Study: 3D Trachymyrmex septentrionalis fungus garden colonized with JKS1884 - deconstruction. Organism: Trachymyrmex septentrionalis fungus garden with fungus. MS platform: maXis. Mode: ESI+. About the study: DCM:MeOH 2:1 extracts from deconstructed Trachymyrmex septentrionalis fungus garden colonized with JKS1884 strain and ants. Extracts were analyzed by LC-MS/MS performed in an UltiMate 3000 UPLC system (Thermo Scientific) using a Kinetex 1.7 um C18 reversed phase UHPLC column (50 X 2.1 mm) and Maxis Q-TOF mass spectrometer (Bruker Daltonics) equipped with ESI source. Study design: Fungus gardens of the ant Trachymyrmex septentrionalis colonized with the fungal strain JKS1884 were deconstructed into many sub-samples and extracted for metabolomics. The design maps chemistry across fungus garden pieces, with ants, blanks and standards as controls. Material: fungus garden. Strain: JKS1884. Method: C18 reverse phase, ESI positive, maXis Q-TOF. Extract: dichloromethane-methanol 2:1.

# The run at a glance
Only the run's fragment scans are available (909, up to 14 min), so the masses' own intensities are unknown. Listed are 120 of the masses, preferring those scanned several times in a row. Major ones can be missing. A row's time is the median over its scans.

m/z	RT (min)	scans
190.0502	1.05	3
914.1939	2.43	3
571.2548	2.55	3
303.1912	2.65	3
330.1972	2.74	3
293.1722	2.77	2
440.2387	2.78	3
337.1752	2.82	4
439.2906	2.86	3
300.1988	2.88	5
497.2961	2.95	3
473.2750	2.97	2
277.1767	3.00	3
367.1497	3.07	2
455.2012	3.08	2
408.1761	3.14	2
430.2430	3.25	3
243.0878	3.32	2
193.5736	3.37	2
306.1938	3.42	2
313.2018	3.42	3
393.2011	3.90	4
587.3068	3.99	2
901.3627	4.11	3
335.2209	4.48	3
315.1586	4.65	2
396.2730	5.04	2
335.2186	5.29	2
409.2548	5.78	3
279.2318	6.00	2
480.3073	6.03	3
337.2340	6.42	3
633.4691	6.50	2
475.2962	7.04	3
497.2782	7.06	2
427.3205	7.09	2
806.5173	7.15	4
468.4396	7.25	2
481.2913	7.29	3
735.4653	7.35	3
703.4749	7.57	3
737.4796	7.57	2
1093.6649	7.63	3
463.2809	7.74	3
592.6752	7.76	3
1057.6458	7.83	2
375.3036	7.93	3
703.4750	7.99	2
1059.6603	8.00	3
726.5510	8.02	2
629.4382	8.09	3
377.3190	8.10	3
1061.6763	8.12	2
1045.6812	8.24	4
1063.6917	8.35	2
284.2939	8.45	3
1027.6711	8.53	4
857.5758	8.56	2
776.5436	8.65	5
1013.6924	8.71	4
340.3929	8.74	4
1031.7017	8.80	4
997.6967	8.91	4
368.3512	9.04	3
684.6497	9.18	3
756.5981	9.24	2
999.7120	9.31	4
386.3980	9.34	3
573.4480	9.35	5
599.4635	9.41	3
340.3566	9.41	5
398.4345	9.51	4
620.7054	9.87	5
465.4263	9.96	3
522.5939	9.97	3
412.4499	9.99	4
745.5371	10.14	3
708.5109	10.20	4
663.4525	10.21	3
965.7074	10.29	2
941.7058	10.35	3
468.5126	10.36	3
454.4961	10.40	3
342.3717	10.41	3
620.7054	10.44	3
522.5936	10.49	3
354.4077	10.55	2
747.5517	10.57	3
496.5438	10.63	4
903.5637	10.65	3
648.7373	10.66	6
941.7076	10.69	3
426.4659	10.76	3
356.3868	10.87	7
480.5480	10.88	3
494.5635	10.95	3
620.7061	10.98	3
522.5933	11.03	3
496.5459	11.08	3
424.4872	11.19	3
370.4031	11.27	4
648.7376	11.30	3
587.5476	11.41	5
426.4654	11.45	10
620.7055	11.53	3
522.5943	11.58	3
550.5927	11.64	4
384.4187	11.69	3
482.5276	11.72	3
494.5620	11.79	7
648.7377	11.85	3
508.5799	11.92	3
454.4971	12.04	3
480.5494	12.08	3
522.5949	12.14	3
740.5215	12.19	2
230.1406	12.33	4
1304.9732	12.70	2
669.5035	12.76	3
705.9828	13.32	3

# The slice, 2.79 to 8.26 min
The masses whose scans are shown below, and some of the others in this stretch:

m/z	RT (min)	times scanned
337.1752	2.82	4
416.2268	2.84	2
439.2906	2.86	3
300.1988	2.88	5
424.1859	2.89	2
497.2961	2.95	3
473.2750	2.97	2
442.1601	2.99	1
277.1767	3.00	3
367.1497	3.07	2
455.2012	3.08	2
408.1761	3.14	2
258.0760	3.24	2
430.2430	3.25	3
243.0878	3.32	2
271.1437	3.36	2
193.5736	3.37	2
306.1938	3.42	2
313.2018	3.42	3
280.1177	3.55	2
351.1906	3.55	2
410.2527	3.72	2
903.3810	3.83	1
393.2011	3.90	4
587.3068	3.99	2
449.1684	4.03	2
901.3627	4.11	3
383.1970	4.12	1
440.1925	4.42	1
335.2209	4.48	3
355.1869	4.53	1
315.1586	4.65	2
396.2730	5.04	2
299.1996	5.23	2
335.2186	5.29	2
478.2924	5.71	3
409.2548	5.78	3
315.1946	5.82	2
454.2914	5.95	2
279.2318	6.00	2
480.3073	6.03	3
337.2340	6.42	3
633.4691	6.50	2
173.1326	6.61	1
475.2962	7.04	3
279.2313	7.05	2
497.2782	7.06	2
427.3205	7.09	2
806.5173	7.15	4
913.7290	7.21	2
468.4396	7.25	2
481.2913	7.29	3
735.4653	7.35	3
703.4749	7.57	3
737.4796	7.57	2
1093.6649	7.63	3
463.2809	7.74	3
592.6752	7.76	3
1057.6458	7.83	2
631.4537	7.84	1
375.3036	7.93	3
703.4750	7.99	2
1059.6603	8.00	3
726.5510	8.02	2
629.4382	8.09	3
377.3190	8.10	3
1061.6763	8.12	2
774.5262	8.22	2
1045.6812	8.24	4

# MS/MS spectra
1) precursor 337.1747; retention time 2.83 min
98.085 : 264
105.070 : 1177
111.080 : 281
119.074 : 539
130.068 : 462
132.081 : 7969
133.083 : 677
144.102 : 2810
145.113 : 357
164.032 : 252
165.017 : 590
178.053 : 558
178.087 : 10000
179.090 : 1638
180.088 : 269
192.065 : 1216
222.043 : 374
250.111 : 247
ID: Ion C17H25N2O5+, likely [M+H]+ of C17H24N2O5; structure open.
Fragment ions:
  192.065 C10H10NO3+ loss of C7H15NO2
  178.087 C10H12NO2+ loss of C7H13NO3
  144.102 C7H14NO2+ loss of C10H11NO3
  132.081 C9H10N+
  105.070 C8H9+
Possible structures for C17H24N2O5 [M+H]+ (probability):
  CC(C)CC(NC(=O)C(Cc1ccccc1)NCC(=O)O)C(=O)O (0.49)
  CC(C)CC(NC(=O)CNC(Cc1ccccc1)C(=O)O)C(=O)O (in silico) (0.05)
  something else (0.46)

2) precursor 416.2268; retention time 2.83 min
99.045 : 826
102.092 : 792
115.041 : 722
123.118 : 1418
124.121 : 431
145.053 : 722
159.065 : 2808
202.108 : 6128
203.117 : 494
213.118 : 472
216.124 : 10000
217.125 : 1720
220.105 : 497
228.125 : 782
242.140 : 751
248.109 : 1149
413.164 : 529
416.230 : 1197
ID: Ion C20H34NO8+, likely [M+H]+ of C20H33NO8; structure open.
Fragment ions:
  416.230 precursor
  242.140 C12H20NO4+ loss of C8H14O4
  216.124 C10H18NO4+
  202.108 C9H16NO4+
  159.065 C7H11O4+
  123.118 C9H15+
  102.092 C5H12NO+
  99.045 C5H7O2+
Possible structures for C20H33NO8 [M+H]+ (probability):
  COC(=O)CCC(=O)OCCN1C(C)(C)CC(OC(=O)CCC(=O)O)CC1(C)C (in silico) (0.17)
  something else (0.83)

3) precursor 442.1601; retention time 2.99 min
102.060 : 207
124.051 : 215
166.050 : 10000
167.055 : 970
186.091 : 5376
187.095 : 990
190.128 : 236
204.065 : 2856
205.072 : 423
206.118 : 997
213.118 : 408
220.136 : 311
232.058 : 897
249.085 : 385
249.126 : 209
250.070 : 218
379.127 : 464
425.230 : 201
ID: Candidate ion formulas, none certain: C22H24N3O7+ 0.54. The first would be C22H23N3O7 as [M+H]+. Under C22H24N3O7+: assigned ions: 379.127 C21H19N2O5+, 206.118 C12H16NO2+, 205.072 C8H13O6+, 204.065 C11H10NO3+, 186.091 C12H12NO+, 166.050 C8H8NO3+.

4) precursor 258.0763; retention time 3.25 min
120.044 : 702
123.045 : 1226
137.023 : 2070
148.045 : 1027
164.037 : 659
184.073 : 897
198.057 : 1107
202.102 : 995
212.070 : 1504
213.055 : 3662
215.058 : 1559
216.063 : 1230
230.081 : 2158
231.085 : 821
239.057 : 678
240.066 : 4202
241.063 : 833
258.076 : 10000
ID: Ion C14H12NO4+, likely [M+H]+ of C14H11NO4; structure open.
Fragment ions:
  258.076 precursor
  240.066 C14H10NO3+ loss of H2O
  230.081 C13H12NO3+ loss of CO
  215.058 C12H9NO3+•
  213.055 C13H9O3+ loss of CH3NO
  212.070 C13H10NO2+ loss of CH2O2
  137.023 C7H5O3+ loss of C7H7NO
  123.045 C7H7O2+ loss of C7H5NO2
  120.044 C7H6NO+ loss of C7H6O3
Possible structures for C14H11NO4 [M+H]+ (probability):
  Clitocybin A, O=C1c2cc(O)cc(O)c2CN1c1ccc(O)cc1 (0.14)
  something else (0.86)

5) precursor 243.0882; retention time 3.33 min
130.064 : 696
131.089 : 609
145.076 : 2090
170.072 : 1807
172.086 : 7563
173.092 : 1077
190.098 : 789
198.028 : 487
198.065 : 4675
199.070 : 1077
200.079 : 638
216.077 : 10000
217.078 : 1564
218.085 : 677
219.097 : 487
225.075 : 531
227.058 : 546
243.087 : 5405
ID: Neutral formula C12H10N4O2 ([M+H]+); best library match lumichrome, SMILES Cc1cc2nc3nc(O)nc(O)c3nc2cc1C.
Fragment ions:
  243.087 precursor
  216.077 C11H10N3O2+ loss of HCN
  198.065 C11H8N3O+ loss of CH3NO
  170.072 C10H8N3+ loss of C2H3NO2
  145.076 C9H9N2+ loss of C3H2N2O2

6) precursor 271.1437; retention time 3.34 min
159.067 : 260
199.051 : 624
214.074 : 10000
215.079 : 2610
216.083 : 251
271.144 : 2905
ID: Putatively Quinolactacin A (C16H18N2O2, [M+H]+): c1cccc2c1c(=O)c1c(n2C)C(C(C)CC)NC1=O.
Fragment ions:
  271.144 precursor
  214.074 C12H10N2O2+•
  199.051 C11H7N2O2+ loss of C5H12

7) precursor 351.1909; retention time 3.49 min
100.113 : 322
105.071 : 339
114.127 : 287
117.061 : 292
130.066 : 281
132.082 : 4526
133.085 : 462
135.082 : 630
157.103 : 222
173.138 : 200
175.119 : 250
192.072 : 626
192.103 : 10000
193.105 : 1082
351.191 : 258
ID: Ion C18H27N2O5+, likely [M+H]+ of C18H26N2O5; structure open.
Fragment ions:
  351.191 precursor
  192.103 C11H14NO2+ loss of C7H13NO3
  132.082 C9H10N+
Possible structures for C18H26N2O5 [M+H]+ (probability):
  CC(C)CC(NC(=O)C(Cc1ccccc1)NCCC(=O)O)C(=O)O (0.37)
  something else (0.63)

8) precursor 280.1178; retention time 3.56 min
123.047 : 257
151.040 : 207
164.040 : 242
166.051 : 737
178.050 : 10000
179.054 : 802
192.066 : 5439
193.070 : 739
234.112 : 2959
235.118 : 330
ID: Ion C14H18NO5+, likely [M+H]+ of C14H17NO5; structure open.
Fragment ions:
  234.112 C13H16NO3+ loss of CH2O2
  192.066 C10H10NO3+ loss of C4H8O2
  178.050 C9H8NO3+ loss of C5H10O2
  166.051 C8H8NO3+ loss of C6H10O2
Possible structures for C14H17NO5 [M+H]+ (probability):
  CC(C)CC(C(=O)O)N1Cc2c(O)cc(O)cc2C1=O (in silico) (0.22)
  something else (0.78)

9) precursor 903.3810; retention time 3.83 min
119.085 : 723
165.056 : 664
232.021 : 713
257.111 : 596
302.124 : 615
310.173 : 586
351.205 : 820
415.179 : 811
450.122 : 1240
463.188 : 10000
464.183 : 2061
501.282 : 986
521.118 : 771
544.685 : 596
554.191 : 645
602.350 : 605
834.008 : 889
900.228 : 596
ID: Ion formula probably C50H48N12NaO4+.
Fragment ions:
  554.191 C30H25N7NaO3+
  165.056 C9H9O3+
  119.085 C9H11+

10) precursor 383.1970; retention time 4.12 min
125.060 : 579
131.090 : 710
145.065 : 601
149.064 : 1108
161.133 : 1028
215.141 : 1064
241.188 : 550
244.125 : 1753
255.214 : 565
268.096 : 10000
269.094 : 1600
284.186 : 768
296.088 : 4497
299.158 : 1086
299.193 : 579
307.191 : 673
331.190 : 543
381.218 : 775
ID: Ion formula probably C22H27N2O4+.
Fragment ions:
  269.094 C15H13N2O3+ loss of C7H14O
  268.096 C16H14NO3+ loss of C6H13NO
  244.125 C19H16+•
  161.133 C12H17+
  145.065 C10H9O+
  125.060 C7H9O2+

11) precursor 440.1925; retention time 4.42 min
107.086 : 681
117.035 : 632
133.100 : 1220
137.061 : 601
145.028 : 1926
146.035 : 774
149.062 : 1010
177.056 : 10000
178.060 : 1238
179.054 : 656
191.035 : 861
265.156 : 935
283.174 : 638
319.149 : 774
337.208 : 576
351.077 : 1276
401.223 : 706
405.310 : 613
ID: Fragments with one fitting formula: 137.061 C8H9O2+, 107.086 C8H11+.

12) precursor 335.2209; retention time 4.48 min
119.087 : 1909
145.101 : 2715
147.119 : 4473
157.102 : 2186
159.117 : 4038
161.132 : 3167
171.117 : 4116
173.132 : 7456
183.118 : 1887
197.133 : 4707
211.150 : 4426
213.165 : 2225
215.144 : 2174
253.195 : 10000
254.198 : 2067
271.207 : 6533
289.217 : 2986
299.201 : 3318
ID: Ion C20H31O4+, likely [M+H]+ of C20H30O4; structure open.
Fragment ions:
  299.201 C20H27O2+ loss of 2 H2O
  289.217 C19H29O2+ loss of CH2O2
  271.207 C19H27O+ loss of CH2O2 + H2O
  253.195 C19H25+
  215.144 C15H19O+ loss of C5H12O3
  213.165 C16H21+ loss of C4H10O4
  173.132 C13H17+ loss of C7H14O4
  171.117 C13H15+ loss of C7H16O4
  161.132 C12H17+ loss of C8H14O4
  159.117 C12H15+ loss of C8H16O4
  157.102 C12H13+ loss of C8H18O4
  145.101 C11H13+ loss of C9H18O4
  119.087 C9H11+

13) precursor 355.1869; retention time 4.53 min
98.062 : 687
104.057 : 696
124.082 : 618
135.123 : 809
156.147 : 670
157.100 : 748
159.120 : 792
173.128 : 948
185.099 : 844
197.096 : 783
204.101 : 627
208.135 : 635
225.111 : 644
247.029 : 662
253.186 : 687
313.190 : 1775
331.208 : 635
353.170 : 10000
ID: Ion formula probably C20H28NaO4+.

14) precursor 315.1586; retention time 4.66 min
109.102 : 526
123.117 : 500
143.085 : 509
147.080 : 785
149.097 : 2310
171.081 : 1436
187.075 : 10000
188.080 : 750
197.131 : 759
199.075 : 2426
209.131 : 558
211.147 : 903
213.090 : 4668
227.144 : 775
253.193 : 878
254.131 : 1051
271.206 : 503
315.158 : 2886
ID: Ion formula C19H23O4+; adduct and structure open.
Fragment ions:
  315.158 precursor
  254.131 C17H18O2+•
  227.144 C16H19O+ loss of C3H4O3
  213.090 C14H13O2+ loss of C5H10O2
  211.147 C16H19+ loss of C3H4O4
  199.075 C13H11O2+ loss of C6H12O2
  187.075 C12H11O2+ loss of C7H12O2
  171.081 C12H11O+ loss of C7H12O3
  149.097 C10H13O+ loss of C9H10O3
  147.080 C10H11O+ loss of C9H12O3
  123.117 C9H15+ loss of C10H8O4
  109.102 C8H13+

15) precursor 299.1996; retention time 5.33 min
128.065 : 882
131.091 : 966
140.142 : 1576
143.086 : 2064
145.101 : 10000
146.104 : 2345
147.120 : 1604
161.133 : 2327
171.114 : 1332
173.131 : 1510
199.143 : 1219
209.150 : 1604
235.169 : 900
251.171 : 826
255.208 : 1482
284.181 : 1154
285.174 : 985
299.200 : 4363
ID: Ion formula C20H27O2+; adduct and structure open.
Fragment ions:
  299.200 precursor
  235.169 C15H23O2+ loss of C5H4
  161.133 C12H17+ loss of C8H10O2
  145.101 C11H13+ loss of C9H14O2
  143.086 C11H11+ loss of C9H16O2

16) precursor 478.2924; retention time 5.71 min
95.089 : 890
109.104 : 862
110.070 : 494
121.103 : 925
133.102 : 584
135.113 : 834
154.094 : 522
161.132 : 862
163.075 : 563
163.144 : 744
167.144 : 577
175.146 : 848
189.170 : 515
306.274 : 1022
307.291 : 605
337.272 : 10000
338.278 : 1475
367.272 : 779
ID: LPE 18:2, C23H44NO7P, [M+H]+; lysophosphatidylethanolamine by its class-specific fragments.
Fragment ions:
  337.272 C21H37O3+ loss of C2H8NO4P
  167.144 C11H19O+
  163.075 C10H11O2+
  161.132 C12H17+
  133.102 C10H13+

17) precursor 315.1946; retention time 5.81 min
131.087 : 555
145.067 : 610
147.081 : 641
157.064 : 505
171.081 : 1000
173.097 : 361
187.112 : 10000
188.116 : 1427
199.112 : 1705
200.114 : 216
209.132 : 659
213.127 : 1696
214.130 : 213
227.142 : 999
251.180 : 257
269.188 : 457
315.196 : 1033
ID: Neutral formula C20H26O3 ([M+H]+); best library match 1,4a-dimethyl-9-oxo-7-propan-2-yl-3,4,10,10a-tetrahydro-2H-phenanthrene-1-carboxylic acid, SMILES CC(C)c1ccc2c(c1)C(=O)CC1C(C)(C(=O)O)CCCC21C.
Fragment ions:
  315.196 precursor
  251.180 C19H23+ loss of CH2O2 + H2O
  227.142 C16H19O+ loss of C4H8O2
  213.127 C15H17O+ loss of C5H10O2
  199.112 C14H15O+ loss of C6H12O2
  187.112 C13H15O+ loss of C7H12O2
  173.097 C12H13O+ loss of C8H14O2
  171.081 C12H11O+ loss of C8H16O2
  157.064 C11H9O+ loss of C9H18O2
  147.081 C10H11O+ loss of C10H16O2

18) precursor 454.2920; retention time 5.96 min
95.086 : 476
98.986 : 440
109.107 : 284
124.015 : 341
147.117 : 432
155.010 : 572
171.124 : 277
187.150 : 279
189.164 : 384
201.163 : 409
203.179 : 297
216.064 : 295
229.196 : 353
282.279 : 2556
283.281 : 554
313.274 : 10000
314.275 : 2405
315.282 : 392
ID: Level 3: LPE 16:0 | C21H44NO7P | [M+H]+.
Fragment ions:
  313.274 C19H37O3+ loss of C2H8NO4P
  282.279 C18H36NO+ loss of C3H9O6P
  155.010 C3H8O5P+
  147.117 C11H15+
  95.086 C7H11+

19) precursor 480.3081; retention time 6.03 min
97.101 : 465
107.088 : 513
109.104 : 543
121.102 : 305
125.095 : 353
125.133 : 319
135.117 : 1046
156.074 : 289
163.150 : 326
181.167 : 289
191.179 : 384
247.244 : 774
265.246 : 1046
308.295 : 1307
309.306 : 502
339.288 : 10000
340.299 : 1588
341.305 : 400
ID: lysophosphatidylethanolamine; LPE 18:1; C23H46NO7P; [M+H]+.
Fragment ions:
  308.295 C20H38NO+ loss of C3H9O6P
  135.117 C10H15+
  97.101 C7H13+

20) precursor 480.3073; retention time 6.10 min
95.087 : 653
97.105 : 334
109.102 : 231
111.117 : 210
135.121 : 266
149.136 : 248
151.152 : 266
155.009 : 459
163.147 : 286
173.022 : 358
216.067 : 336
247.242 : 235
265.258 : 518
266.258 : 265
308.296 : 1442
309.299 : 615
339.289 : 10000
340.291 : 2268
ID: Fragments are those of a lysophosphatidylethanolamine. Mass fits LPE 18:1, C23H46NO7P, as [M+H]+.
Fragment ions:
  339.289 C21H39O3+ loss of C2H8NO4P
  308.296 C20H38NO+ loss of C3H9O6P

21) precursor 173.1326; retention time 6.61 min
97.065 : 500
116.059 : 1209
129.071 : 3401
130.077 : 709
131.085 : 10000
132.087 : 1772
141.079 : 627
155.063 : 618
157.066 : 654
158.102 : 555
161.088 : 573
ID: Ion formula probably C13H17+. The call may need more than this one scan.
Fragment ions:
  131.085 C10H11+ loss of C3H6
  129.071 C10H9+ loss of C3H8

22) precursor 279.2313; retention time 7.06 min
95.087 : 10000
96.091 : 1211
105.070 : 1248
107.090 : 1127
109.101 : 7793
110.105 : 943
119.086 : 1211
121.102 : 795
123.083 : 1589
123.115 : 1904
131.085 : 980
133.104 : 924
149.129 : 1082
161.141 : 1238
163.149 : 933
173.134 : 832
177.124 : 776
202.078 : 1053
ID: Ion formula C18H31O2+; adduct and structure open.
Fragment ions:
  163.149 C12H19+ loss of C6H12O2
  131.085 C10H11+
  121.102 C9H13+ loss of C9H18O2
  119.086 C9H11+ loss of C9H20O2
  109.101 C8H13+ loss of C10H18O2
  105.070 C8H9+ loss of C10H22O2
  95.087 C7H11+ loss of C11H20O2

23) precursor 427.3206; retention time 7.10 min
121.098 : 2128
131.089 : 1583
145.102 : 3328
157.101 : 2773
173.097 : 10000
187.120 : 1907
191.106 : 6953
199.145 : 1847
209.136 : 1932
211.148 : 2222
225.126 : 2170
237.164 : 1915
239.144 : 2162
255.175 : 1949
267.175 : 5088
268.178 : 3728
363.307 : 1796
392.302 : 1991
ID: Ion formula C28H43O3+; adduct and structure open. Likely class: Steroids and steroid derivatives.
Fragment ions:
  363.307 C27H39+ loss of CH2O2 + H2O
  267.175 C19H23O+ loss of C9H20O2
  255.175 C18H23O+ loss of C10H20O2
  239.144 C17H19O+ loss of C11H24O2
  237.164 C18H21+ loss of C10H22O3
  211.148 C16H19+
  191.106 C12H15O2+
  173.097 C12H13O+
  157.101 C12H13+
  145.102 C11H13+

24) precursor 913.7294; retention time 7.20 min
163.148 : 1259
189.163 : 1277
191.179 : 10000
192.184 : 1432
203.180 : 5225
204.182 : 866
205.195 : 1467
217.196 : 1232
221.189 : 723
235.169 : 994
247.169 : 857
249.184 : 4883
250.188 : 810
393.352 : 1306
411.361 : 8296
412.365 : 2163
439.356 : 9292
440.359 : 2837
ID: Ion formula C60H97O6+; adduct and structure open.
Fragment ions:
  439.356 C30H47O2+
  411.361 C29H47O+
  393.352 C29H45+
  249.184 C16H25O2+
  247.169 C16H23O2+
  235.169 C15H23O2+
  217.196 C16H25+
  205.195 C15H25+
  203.180 C15H23+
  191.179 C14H23+
  189.163 C14H21+
  163.148 C12H19+

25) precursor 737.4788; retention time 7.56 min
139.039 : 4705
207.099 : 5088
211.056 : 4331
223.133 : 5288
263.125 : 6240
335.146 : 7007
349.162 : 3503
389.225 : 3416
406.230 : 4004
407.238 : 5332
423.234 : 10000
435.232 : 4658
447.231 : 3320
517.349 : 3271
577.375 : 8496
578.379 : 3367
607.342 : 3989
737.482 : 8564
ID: Candidate ion formulas, none certain: C36H69N2O13+ 0.10.

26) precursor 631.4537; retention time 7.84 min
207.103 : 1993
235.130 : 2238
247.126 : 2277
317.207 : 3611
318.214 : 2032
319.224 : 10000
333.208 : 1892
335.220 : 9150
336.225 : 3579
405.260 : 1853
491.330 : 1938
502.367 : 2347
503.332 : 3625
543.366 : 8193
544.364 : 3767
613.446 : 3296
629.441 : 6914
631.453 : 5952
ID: Losses from the precursor: H2O to 613.446.

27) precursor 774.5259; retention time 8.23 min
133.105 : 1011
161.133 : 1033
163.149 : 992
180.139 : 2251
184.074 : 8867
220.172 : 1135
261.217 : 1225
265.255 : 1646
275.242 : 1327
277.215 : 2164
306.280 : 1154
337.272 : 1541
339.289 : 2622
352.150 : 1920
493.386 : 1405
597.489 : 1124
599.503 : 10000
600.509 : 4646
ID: Ion formula probably C41H77NO10P+.
Fragment ions:
  600.509 C35H71NO4P+ loss of C6H6O6
  599.503 C39H67O4+
  339.289 C21H39O3+
  306.280 C20H36NO+
  184.074 C5H15NO4P+
  180.139 C11H18NO+
  163.149 C12H19+
  161.133 C12H17+

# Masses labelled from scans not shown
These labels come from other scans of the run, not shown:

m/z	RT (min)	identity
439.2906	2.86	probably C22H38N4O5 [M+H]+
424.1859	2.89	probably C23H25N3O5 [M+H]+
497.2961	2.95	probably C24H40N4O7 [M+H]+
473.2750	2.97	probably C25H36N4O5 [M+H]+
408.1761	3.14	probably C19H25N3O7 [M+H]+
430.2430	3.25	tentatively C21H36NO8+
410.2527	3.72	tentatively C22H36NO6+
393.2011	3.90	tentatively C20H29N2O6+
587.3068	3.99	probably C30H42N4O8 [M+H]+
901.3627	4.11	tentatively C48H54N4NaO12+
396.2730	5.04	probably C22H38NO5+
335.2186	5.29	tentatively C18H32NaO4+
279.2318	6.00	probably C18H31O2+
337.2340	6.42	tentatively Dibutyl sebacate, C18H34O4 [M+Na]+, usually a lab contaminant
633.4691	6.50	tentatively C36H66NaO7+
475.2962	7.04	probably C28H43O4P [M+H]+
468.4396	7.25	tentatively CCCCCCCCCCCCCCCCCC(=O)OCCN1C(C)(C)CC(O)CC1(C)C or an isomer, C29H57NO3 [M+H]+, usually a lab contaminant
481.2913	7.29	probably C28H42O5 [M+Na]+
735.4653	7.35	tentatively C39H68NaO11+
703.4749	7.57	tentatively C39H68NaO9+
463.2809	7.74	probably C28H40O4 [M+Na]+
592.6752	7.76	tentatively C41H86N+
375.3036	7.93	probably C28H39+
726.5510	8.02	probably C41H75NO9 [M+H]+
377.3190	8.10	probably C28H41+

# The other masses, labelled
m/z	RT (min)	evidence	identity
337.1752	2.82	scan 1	probably C17H24N2O5 [M+H]+
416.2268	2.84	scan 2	probably C20H33NO8 [M+H]+
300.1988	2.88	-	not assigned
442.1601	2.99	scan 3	not assigned
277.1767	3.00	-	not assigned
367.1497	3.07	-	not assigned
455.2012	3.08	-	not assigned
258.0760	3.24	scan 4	probably C14H11NO4 [M+H]+
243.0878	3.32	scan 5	putatively lumichrome, C12H10N4O2 [M+H]+
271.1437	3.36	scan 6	putatively Quinolactacin A, C16H18N2O2 [M+H]+
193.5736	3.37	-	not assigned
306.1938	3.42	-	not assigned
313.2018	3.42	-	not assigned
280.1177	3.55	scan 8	probably C14H17NO5 [M+H]+
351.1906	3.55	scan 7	probably C18H26N2O5 [M+H]+
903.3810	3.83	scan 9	tentatively C50H48N12NaO4+
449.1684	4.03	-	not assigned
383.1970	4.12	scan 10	tentatively C22H27N2O4+
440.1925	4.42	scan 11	not assigned
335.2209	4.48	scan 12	probably C20H30O4 [M+H]+
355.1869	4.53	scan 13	tentatively C20H28NaO4+
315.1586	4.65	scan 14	C19H23O4+
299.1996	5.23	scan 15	C20H27O2+
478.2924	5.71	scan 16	LPE 18:2, C23H44NO7P [M+H]+
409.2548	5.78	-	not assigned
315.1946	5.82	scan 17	putatively 1,4a-dimethyl-9-oxo-7-propan-2-yl-3,4,10,10a-tetrahydro-2H-phenanthrene-1-carboxylic acid, C20H26O3 [M+H]+
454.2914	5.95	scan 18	LPE 16:0, C21H44NO7P [M+H]+
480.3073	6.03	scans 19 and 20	LPE 18:1, C23H46NO7P [M+H]+
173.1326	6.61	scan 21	tentatively C13H17+
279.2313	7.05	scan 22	C18H31O2+
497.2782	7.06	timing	probably [M+Na]+ of the molecule that gives 475.2962 (C28H43O4P)
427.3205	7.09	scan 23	C28H43O3+
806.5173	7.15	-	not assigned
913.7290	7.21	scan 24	C60H97O6+
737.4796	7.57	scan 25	not assigned
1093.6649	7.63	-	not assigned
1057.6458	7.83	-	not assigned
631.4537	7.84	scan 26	not assigned
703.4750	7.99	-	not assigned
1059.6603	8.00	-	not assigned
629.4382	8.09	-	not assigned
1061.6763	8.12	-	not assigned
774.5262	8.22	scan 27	tentatively C41H77NO10P+
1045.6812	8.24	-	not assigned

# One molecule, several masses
- At 7.04 min, 2 masses probably come from one molecule, C28H43O4P: 475.2962 [M+H]+ and 497.2782 [M+Na]+.